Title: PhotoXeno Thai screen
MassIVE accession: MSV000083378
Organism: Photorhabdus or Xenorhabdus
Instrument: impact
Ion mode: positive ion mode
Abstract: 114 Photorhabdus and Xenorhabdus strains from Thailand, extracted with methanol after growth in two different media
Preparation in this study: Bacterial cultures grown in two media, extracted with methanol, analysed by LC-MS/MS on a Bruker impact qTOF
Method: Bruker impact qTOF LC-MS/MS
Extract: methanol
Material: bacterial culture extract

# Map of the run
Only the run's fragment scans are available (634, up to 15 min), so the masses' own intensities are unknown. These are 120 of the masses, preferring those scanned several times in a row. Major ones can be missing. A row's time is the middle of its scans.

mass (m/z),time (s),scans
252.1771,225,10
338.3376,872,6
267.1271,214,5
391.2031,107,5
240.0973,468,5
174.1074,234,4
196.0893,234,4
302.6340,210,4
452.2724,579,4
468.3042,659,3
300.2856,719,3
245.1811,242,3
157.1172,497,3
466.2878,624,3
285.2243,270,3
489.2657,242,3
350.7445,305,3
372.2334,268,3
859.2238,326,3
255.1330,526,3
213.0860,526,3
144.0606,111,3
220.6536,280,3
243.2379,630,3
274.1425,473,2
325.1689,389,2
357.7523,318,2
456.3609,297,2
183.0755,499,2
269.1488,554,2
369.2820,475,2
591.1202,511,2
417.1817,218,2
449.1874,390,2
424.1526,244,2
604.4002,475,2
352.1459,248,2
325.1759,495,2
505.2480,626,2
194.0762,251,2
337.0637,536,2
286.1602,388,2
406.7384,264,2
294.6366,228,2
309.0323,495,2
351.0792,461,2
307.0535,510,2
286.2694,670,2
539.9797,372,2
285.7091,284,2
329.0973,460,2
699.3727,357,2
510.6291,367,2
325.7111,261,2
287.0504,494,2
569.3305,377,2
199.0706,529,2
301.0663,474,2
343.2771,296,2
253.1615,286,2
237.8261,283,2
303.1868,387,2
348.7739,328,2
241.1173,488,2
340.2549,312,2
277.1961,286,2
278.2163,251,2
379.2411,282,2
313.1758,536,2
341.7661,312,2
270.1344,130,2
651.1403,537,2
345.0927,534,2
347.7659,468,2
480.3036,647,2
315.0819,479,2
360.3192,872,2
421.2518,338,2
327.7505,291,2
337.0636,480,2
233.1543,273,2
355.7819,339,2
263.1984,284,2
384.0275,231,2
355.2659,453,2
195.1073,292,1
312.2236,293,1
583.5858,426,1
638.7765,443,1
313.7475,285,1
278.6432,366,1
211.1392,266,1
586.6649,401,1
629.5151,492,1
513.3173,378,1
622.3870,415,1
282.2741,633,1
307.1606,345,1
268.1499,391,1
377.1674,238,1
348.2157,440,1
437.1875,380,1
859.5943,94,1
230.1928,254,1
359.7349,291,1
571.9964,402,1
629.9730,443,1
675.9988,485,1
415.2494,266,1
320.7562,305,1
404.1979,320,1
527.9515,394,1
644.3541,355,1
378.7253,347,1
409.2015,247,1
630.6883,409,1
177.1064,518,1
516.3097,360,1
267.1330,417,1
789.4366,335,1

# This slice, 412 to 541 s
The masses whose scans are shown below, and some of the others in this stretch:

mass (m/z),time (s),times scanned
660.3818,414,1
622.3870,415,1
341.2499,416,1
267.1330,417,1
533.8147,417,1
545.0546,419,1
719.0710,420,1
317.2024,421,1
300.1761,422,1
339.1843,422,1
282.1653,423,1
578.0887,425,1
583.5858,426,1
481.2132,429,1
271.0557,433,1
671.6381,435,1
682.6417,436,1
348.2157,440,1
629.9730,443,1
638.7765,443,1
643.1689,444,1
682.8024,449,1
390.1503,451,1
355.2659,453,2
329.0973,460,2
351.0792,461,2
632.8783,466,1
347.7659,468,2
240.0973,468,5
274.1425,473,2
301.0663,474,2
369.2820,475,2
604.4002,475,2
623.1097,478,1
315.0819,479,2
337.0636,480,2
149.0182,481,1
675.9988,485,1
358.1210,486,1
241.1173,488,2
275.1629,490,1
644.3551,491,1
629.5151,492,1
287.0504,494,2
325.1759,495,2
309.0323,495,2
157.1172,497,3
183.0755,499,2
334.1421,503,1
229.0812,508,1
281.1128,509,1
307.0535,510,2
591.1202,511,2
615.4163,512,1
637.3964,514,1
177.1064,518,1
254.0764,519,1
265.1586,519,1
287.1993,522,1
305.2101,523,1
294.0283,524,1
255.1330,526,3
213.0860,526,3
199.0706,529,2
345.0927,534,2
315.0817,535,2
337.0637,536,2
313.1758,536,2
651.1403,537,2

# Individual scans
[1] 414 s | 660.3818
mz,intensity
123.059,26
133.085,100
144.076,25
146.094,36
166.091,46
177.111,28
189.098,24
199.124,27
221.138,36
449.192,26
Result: Tentative composition C28H58N3O14+.
Fragment ions: m/z 449.192 C15H33N2O13+; m/z 221.138 C10H21O5+; m/z 199.124 C13H15N2+; m/z 146.094 C10H12N+; m/z 144.076 C5H10N3O2+; m/z 133.085 C6H13O3+
Candidates for C28H57N3O14 [M+H]+, with the chance of each: 0.21 [N-]=[N+]=NCCOCCOCCOCCOCCOCCOCCOCCOCCOCCOCCOCCOCCOCCO; 0.79 none of these

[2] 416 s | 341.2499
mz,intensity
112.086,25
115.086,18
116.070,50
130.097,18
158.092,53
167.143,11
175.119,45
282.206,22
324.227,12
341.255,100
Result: Probably FA 11:1 amide of arginine, C17H32N4O3, as [M+H]+.
Fragment ions: m/z 341.255 C17H33N4O3+ precursor; m/z 324.227 C17H30N3O3+ (NH3 lost); m/z 282.206 C16H28NO3+ (CH5N3 lost); m/z 175.119 C6H15N4O2+; m/z 167.143 C11H19O+; m/z 158.092 C6H12N3O2+; m/z 130.097 C5H12N3O+; m/z 116.070 C5H10NO2+; m/z 115.086 C5H11N2O+; m/z 112.086 C5H10N3+

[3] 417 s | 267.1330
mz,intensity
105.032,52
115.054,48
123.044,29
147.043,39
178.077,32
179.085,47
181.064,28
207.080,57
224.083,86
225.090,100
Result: Likely calcium adduct ion: CaC9H25NO5+.

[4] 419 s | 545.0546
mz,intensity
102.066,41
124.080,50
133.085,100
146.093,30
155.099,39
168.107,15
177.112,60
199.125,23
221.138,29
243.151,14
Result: Tentative composition C26H17N4O6S2+. This ion alone may not settle the call.

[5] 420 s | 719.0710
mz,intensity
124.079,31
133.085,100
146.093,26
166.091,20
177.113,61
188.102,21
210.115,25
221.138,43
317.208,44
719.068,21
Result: No annotation.

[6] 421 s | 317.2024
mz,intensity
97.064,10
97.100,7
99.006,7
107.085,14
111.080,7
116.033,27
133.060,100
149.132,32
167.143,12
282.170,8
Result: Low-mass fragments fit 116.033 C4H6NO3+, 97.100 C7H13+. Formula candidates: C15H29N2O5+ 0.09.

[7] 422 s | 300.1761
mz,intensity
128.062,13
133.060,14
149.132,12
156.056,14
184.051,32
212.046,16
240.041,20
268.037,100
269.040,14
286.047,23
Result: Tentative composition C15H26NO5+. A better scan would help confirm this. Much of the strong signal is not assigned to this ion.

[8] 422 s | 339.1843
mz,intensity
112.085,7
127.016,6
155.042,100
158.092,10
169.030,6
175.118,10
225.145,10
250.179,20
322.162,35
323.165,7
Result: C15H28N2NaO5+; most likely C15H28N2O5 as [M+Na]+. No structure assigned.
Fragment ions: m/z 322.162 C15H25NNaO5+ (NH3 lost); m/z 175.118 C9H16N2Na+; m/z 158.092 C9H13NNa+; m/z 155.042 C4H8N2NaO3+
Candidates for C15H28N2O5 [M+Na]+, with the chance of each: 0.13 3-hydroxyundecanoyl asparagine, CCCCCCCCC(O)CC(=O)NC(CC(N)=O)C(=O)O (in silico); 0.87 none of these

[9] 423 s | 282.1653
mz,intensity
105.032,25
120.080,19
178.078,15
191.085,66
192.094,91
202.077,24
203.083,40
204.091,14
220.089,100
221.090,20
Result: Unassigned.

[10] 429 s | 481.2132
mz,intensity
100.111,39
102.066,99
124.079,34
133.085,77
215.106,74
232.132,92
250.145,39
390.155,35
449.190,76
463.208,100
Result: Precursor loses CH4O to 449.190. Low-mass fragments fit 100.111 C6H14N+.

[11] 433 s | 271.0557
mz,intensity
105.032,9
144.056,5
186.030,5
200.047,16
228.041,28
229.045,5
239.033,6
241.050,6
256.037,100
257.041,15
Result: Formula candidates: C15H11O5+ 0.21.

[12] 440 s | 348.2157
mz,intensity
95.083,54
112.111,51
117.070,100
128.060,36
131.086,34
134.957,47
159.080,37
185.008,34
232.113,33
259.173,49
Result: Tentative composition C20H30NO4+.

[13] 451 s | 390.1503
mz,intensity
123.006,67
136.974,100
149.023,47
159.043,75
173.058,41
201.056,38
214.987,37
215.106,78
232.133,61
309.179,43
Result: Tentative composition C20H24NO7+.
Fragment ions: m/z 232.133 C14H18NO2+; m/z 215.106 C14H15O2+; m/z 173.058 C11H9O2+; m/z 159.043 C10H7O2+; m/z 149.023 C8H5O3+
Candidates for C20H23NO7 [M+H]+, with the chance of each: 0.34 AI-77-F, CC(C)CC(NC(=O)C(O)C1C=CC(=O)O1)C1Cc2cccc(O)c2C(=O)O1; 0.66 none of these

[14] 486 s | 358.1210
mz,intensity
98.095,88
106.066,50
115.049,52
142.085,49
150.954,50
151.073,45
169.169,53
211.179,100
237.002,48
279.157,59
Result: Low-mass fragments fit 98.095 C6H12N+.

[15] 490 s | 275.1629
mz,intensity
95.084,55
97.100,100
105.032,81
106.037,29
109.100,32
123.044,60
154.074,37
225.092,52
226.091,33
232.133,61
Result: Low-mass fragments fit 97.100 C7H13+.

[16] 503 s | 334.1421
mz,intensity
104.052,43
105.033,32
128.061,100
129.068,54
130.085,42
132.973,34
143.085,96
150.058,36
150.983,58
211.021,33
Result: Unassigned.

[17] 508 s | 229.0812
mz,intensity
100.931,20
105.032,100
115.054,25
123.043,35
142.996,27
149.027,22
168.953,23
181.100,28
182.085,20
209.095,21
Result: Low-mass fragments fit 142.996 C5H3O5+.

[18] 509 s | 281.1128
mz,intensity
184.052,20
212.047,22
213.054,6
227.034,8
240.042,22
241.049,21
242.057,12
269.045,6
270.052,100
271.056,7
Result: Likely metal adduct ion.

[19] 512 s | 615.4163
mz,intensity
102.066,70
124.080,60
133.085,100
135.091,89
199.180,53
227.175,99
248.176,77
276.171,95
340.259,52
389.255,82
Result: [M+H]+ of C33H54N6O5; a weak lead is GameXPeptide F, CC(C)CC1NC(=O)C(Cc2ccc(N)cc2)NC(=O)C(CC(C)C)NC(=O)C(CC(C)C)NC(=O)C(CC(C)C)NC1=O or something close to it. Likely class: Carboxylic acids and derivatives.
Fragment ions: m/z 389.255 C21H33N4O3+; m/z 248.176 C14H22N3O+; m/z 227.175 C12H23N2O2+; m/z 199.180 C11H23N2O+; m/z 135.091 C8H11N2+; m/z 102.066 C3H8N3O+

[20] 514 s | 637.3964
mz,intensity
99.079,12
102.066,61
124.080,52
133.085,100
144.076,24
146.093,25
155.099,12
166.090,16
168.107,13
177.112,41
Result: Elutes with scan 19, and the two masses fit one molecule, C33H54N6O5, as [M+H]+ there and [M+Na]+ here. [M+Na]+ of C33H54N6O5; a weak lead is GameXPeptide F, CC(C)CC1NC(=O)C(Cc2ccc(N)cc2)NC(=O)C(CC(C)C)NC(=O)C(CC(C)C)NC(=O)C(CC(C)C)NC1=O or something close to it. This ion alone may not settle the call.
Fragment ions: m/z 102.066 C3H8N3O+; m/z 99.079 C6H11O+

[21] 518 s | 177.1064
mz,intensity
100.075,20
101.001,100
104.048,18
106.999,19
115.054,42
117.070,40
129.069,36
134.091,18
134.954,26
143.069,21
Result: No annotation.

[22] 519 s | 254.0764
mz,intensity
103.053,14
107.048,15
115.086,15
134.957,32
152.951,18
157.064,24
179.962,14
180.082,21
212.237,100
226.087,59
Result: Tentative composition C15H12NO3+. A better scan would help confirm this.

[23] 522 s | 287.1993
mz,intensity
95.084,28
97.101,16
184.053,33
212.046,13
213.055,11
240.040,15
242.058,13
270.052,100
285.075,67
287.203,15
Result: Low-mass fragments fit 97.101 C7H13+.

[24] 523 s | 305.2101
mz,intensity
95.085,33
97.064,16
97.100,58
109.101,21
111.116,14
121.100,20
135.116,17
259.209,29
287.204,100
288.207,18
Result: Low-mass fragments fit 111.116 C8H15+, 97.100 C7H13+. Formula candidates: C16H33O3S+ 0.30.

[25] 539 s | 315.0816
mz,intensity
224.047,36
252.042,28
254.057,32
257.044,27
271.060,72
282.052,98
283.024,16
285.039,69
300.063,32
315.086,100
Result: C17H15O6+; most likely C17H14O6 as [M+H]+. No structure assigned.
Fragment ions: m/z 315.086 C17H15O6+ precursor; m/z 285.039 C15H9O6+ (C2H6 lost); m/z 271.060 C15H11O5+ (C2H4O lost); m/z 257.044 C14H9O5+ (C3H6O lost)

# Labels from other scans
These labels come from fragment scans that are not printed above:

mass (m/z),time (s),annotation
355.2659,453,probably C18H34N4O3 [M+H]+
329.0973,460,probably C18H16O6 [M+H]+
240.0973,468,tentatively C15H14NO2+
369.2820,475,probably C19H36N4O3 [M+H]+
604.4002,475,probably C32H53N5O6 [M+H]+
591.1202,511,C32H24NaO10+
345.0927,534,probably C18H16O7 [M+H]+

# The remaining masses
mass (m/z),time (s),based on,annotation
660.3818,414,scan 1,tentatively C28H58N3O14+
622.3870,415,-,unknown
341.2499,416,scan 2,"likely FA 11:1 amide of arginine, C17H32N4O3 [M+H]+"
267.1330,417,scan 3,probably a calcium adduct ion
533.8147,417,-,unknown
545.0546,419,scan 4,tentatively C26H17N4O6S2+
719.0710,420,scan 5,unknown
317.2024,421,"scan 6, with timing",probably [M+H]+ of the molecule that gives 339.1843 (C15H28N2O5)
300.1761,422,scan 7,tentatively C15H26NO5+ (the spectrum may be mixed)
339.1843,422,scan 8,probably C15H28N2O5 [M+Na]+
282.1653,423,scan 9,unknown
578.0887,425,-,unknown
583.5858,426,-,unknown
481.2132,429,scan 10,unknown
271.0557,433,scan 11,unknown
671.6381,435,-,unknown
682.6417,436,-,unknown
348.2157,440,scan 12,tentatively C20H30NO4+
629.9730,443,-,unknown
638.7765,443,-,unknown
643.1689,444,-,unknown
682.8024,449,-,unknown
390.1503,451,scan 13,tentatively C20H24NO7+
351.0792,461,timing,probably [M+Na]+ of the molecule that gives 329.0973 (C18H16O6)
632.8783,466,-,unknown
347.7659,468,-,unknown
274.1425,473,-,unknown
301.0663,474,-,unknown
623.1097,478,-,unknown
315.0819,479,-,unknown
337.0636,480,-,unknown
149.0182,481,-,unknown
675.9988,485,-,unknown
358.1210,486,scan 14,unknown
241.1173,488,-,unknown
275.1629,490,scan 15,unknown
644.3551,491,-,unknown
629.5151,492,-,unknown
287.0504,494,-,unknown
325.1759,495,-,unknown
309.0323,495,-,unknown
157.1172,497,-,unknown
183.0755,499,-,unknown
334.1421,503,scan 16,unknown
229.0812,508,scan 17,unknown
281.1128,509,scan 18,probably a metal adduct ion
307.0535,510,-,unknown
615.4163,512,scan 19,"tentatively GameXPeptide F or an isomer, C33H54N6O5 [M+H]+"
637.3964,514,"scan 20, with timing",probably [M+Na]+ of the molecule that gives 615.4163 (tentatively GameXPeptide F or an isomer)
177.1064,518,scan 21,unknown
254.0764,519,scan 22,tentatively C15H12NO3+
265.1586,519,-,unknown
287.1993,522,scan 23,unknown
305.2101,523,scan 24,unknown
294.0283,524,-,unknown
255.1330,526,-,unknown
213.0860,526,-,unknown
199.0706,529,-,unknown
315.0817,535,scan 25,probably C17H14O6 [M+H]+
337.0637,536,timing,probably [M+Na]+ of the molecule that gives 315.0817 (C17H14O6)
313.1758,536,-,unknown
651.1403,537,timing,probably [2M+Na]+ of the molecule that gives 315.0817 (C17H14O6)

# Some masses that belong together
- At 422 s, 2 masses probably come from one molecule, C15H28N2O5: 339.1843 [M+Na]+ and 317.2024 [M+H]+.
- At 460 s, 2 masses probably come from one molecule, C18H16O6: 329.0973 [M+H]+ and 351.0792 [M+Na]+.
- At 512 s, 2 masses probably come from one molecule, tentatively GameXPeptide F or an isomer (C33H54N6O5): 615.4163 [M+H]+ and 637.3964 [M+Na]+.
- At 535 s, 3 masses probably come from one molecule, C17H14O6: 315.0817 [M+H]+, 337.0637 [M+Na]+ and 651.1403 [2M+Na]+.